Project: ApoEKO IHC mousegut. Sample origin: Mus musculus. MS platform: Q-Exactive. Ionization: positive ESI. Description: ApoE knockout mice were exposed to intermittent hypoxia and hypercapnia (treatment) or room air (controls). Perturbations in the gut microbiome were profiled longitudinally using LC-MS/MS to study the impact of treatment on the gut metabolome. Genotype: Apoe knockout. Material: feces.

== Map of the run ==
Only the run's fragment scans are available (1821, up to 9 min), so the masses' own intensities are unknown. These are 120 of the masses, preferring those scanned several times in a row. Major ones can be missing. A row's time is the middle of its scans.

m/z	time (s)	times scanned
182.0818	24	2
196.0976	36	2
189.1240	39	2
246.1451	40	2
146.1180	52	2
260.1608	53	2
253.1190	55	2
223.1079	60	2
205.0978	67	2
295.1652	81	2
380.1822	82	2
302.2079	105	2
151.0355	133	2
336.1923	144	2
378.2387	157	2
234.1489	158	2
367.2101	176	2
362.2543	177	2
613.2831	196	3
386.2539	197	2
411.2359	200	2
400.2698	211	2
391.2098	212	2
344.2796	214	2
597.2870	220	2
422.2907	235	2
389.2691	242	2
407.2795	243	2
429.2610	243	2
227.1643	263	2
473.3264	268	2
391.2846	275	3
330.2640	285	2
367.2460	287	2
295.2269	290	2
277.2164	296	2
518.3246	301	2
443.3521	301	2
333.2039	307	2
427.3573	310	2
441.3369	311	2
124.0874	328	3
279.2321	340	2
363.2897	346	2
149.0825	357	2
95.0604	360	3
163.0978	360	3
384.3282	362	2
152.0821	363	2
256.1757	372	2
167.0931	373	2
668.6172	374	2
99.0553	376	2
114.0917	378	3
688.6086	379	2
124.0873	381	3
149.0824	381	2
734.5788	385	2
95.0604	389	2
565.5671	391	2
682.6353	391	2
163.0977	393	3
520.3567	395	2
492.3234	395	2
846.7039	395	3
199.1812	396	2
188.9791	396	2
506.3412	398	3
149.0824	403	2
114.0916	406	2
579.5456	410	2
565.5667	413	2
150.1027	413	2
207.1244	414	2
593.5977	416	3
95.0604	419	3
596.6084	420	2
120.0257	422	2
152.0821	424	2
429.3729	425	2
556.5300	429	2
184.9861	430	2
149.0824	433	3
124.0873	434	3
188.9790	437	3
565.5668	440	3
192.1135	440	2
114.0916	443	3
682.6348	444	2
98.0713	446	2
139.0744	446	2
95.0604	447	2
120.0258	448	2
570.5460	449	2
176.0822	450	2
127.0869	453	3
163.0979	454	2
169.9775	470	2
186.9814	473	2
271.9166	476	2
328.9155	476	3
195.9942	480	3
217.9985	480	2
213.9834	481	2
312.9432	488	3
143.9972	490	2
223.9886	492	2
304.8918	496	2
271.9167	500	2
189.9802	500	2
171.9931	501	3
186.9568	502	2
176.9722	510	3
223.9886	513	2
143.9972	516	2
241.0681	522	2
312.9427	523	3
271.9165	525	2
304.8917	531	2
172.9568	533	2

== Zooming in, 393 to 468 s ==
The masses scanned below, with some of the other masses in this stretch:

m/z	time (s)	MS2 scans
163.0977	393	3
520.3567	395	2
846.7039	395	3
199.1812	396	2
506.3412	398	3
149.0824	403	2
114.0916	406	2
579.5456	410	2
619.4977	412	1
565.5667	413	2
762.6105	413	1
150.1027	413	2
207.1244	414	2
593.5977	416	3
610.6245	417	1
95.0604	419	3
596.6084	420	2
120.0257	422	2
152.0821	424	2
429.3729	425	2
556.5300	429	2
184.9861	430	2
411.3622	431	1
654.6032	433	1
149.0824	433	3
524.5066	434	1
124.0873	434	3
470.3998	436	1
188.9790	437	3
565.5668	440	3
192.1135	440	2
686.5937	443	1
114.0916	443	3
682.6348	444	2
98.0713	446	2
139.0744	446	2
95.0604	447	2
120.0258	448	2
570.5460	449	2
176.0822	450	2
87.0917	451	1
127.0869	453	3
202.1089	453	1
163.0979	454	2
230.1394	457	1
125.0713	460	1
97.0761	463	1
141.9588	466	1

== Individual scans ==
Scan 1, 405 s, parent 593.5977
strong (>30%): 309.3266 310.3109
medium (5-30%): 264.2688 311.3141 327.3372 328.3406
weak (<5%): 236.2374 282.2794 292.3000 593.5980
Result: Likely CCCCCCCCCCCCCCCCCC(=O)NCCNC(=O)CCCCCCCCCCCCCCCCC or a close isomer (C38H76N2O2, [M+H]+). (p = 0.75).
Peak formulas, by exact mass:
264.2688 = C18H34N+
309.3266 = C20H41N2+
310.3109 = C20H40NO+
327.3372 = C20H43N2O+
593.5980 = C38H77N2O2+ (precursor)

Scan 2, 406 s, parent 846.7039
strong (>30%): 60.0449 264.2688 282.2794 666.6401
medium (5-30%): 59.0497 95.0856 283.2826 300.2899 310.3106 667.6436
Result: Likely formula C48H95NO10 ([M+H]+, ion C48H96NO10+). (p = 0.96).
Peak formulas, by exact mass:
59.0497 = C3H7O+
60.0449 = C2H6NO+
95.0856 = C7H11+
264.2688 = C18H34N+
282.2794 = C18H36NO+
300.2899 = C18H38NO2+
310.3106 = C20H40NO+
666.6401 = C42H84NO4+

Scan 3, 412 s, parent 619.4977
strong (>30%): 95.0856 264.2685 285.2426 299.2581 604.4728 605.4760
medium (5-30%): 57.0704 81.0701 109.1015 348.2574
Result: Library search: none. No formula scored well. Low-mass fragments fit 109.1015 C8H13+, 95.0856 C7H11+, 81.0701 C6H9+, 57.0704 C4H9+.

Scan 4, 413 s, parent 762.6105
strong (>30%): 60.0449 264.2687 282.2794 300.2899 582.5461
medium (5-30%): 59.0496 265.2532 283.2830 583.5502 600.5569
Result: Likely formula C42H83NO10 ([M+H]+, ion C42H84NO10+). (p = 0.99). Likely class: Sphingolipids.
Peak formulas, by exact mass:
59.0496 = C3H7O+
60.0449 = C2H6NO+
264.2687 = C18H34N+
265.2532 = C18H33O+
282.2794 = C18H36NO+
300.2899 = C18H38NO2+
582.5461 = C36H72NO4+
600.5569 = C36H74NO5+

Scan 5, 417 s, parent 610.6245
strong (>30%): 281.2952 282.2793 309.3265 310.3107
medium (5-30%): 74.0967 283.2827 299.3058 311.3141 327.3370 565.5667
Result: Elutes with scan 1, and together they fit one molecule, C38H76N2O2, as [M+H]+ there and [M+NH4]+ here. That would make the ion C38H80N3O2+.
Peak formulas, by exact mass:
74.0967 = C4H12N+
281.2952 = C18H37N2+
282.2793 = C18H36NO+
299.3058 = C18H39N2O+
309.3265 = C20H41N2+
310.3107 = C20H40NO+
327.3370 = C20H43N2O+
565.5667 = C36H73N2O2+ loss of C2H7N

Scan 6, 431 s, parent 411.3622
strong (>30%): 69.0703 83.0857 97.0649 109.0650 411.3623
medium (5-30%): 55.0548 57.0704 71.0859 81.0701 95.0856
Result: Composition C29H47O+; not identified further. (p = 1.00).
Peak formulas, by exact mass:
55.0548 = C4H7+
57.0704 = C4H9+
69.0703 = C5H9+
71.0859 = C5H11+
81.0701 = C6H9+
83.0857 = C6H11+
95.0856 = C7H11+
97.0649 = C6H9O+
109.0650 = C7H9O+
411.3623 = C29H47O+ (precursor)

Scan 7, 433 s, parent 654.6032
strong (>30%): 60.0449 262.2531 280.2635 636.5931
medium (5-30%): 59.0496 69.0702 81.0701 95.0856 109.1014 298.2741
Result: Likely formula C40H79NO5 ([M+H]+, ion C40H80NO5+). (p = 0.96).
Peak formulas, by exact mass:
59.0496 = C3H7O+
60.0449 = C2H6NO+
69.0702 = C5H9+
81.0701 = C6H9+
95.0856 = C7H11+
109.1014 = C8H13+
262.2531 = C18H32N+
280.2635 = C18H34NO+
298.2741 = C18H36NO2+
636.5931 = C40H78NO4+ loss of H2O

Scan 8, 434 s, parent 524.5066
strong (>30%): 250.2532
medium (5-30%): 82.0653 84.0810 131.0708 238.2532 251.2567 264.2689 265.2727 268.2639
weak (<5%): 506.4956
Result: Likely formula C33H65NO3 ([M+H]+, ion C33H66NO3+). (p = 0.96).
Peak formulas, by exact mass:
82.0653 = C5H8N+
84.0810 = C5H10N+
131.0708 = C6H11O3+
238.2532 = C16H32N+
250.2532 = C17H32N+
264.2689 = C18H34N+
268.2639 = C17H34NO+

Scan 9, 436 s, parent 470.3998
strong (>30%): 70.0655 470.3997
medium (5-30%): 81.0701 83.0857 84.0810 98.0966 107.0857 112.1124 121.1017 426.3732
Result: Best ion formula, uncertain: C31H52NO2+. (p = 0.74).
Peak formulas, by exact mass:
70.0655 = C4H8N+
81.0701 = C6H9+
83.0857 = C6H11+
84.0810 = C5H10N+
98.0966 = C6H12N+
107.0857 = C8H11+
112.1124 = C7H14N+
121.1017 = C9H13+
426.3732 = C29H48NO+ loss of C2H4O
470.3997 = C31H52NO2+ (precursor)

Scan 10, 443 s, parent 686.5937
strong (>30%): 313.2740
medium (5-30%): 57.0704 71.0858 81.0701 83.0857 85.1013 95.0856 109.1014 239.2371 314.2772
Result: Best ion formula, uncertain: C40H80NO7+. (p = 0.85).
Peak formulas, by exact mass:
57.0704 = C4H9+
71.0858 = C5H11+
81.0701 = C6H9+
83.0857 = C6H11+
85.1013 = C6H13+
95.0856 = C7H11+
109.1014 = C8H13+
239.2371 = C16H31O+
313.2740 = C19H37O3+

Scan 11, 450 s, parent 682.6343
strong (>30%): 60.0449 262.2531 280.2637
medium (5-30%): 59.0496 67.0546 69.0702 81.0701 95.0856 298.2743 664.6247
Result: Likely formula C42H83NO5 ([M+H]+, ion C42H84NO5+). (p = 0.99).
Peak formulas, by exact mass:
59.0496 = C3H7O+
60.0449 = C2H6NO+
67.0546 = C5H7+
69.0702 = C5H9+
81.0701 = C6H9+
95.0856 = C7H11+
262.2531 = C18H32N+
280.2637 = C18H34NO+
298.2743 = C18H36NO2+
664.6247 = C42H82NO4+ loss of H2O

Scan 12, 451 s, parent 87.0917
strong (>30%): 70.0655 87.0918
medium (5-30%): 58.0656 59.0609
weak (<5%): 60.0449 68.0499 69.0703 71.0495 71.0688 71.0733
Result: Composition C4H11N2+; not identified further. (p = 1.00).
Peak formulas, by exact mass:
58.0656 = C3H8N+ loss of CH3N
59.0609 = C2H7N2+ loss of C2H4
70.0655 = C4H8N+ loss of NH3
87.0918 = C4H11N2+ (precursor)

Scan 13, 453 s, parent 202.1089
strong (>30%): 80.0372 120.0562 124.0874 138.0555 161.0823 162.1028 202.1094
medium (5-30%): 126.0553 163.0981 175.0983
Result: Best ion formula, uncertain: C10H12N5+. This ion alone may not settle the call. (p = 0.88).
Peak formulas, by exact mass:
80.0372 = C4H4N2+•
120.0562 = C6H6N3+ loss of C4H6N2
124.0874 = C6H10N3+ loss of C4H2N2
161.0823 = C8H9N4+ loss of C2H3N
162.1028 = C9H12N3+ loss of CN2
163.0981 = C8H11N4+ loss of C2HN
175.0983 = C9H11N4+ loss of HCN
202.1094 = C10H12N5+ (precursor)

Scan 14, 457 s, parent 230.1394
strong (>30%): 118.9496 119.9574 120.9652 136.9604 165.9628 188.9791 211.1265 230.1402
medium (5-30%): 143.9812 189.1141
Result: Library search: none. No formula scored well.

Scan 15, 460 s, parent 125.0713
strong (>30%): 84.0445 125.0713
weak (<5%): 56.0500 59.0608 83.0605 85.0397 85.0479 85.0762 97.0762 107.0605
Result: Composition C6H9N2O+; not identified further. (p = 1.00).
Peak formulas, by exact mass:
83.0605 = C4H7N2+ loss of C2H2O
84.0445 = C4H6NO+ loss of C2H3N
107.0605 = C6H7N2+ loss of H2O
125.0713 = C6H9N2O+ (precursor)

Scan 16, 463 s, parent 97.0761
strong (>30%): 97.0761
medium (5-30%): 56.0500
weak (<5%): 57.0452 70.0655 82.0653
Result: Composition C5H9N2+; not identified further. (p = 1.00).
Peak formulas, by exact mass:
56.0500 = C3H6N+ loss of C2H3N
57.0452 = C2H5N2+ loss of C3H4
70.0655 = C4H8N+ loss of HCN
97.0761 = C5H9N2+ (precursor)

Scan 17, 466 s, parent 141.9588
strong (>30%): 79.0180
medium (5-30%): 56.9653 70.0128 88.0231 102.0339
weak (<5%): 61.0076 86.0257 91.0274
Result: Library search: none. No formula scored well.

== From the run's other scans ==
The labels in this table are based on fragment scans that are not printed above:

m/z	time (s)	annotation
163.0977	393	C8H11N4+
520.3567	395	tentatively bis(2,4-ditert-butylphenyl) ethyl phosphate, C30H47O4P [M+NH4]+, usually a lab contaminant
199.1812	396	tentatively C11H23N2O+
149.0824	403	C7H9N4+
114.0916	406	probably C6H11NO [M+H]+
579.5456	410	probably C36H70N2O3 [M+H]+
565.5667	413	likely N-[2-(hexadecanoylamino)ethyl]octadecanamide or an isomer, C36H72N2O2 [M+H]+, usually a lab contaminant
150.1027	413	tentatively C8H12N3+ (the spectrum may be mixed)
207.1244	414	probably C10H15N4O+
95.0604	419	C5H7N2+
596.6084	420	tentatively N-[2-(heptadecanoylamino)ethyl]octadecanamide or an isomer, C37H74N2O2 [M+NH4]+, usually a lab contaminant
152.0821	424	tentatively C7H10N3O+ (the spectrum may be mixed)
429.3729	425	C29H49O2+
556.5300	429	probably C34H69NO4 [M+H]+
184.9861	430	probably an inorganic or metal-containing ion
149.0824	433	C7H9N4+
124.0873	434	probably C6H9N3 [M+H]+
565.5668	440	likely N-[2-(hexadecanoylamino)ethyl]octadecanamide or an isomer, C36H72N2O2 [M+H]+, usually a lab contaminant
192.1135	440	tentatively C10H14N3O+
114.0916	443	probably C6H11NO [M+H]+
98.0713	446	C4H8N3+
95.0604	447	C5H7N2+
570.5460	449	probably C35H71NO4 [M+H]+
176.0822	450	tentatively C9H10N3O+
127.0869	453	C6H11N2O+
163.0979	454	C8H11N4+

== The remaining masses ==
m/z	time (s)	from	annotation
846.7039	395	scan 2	probably C48H95NO10 [M+H]+
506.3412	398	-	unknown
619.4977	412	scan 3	unknown
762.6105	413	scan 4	probably C42H83NO10 [M+H]+
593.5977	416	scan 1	likely CCCCCCCCCCCCCCCCCC(=O)NCCNC(=O)CCCCCCCCCCCCCCCCC or an isomer, C38H76N2O2 [M+H]+, usually a lab contaminant
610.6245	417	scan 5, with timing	probably [M+NH4]+ of the molecule that gives 593.5977 (C38H76N2O2), usually a lab contaminant
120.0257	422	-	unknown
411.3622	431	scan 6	C29H47O+
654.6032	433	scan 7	probably C40H79NO5 [M+H]+
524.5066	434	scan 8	probably C33H65NO3 [M+H]+
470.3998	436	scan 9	tentatively C31H52NO2+
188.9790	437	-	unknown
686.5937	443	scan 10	tentatively C40H80NO7+
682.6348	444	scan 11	probably C42H83NO5 [M+H]+
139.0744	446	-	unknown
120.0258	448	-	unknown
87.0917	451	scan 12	C4H11N2+
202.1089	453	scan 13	tentatively C10H12N5+
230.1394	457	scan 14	unknown
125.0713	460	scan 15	C6H9N2O+
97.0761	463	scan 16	C5H9N2+
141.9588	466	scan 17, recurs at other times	unknown (perhaps background, or a peak's tail)

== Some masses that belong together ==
- At 416 s, 2 masses probably come from one molecule, likely CCCCCCCCCCCCCCCCCC(=O)NCCNC(=O)CCCCCCCCCCCCCCCCC or an isomer (C38H76N2O2), usually a lab contaminant: 593.5977 [M+H]+ and 610.6245 [M+NH4]+.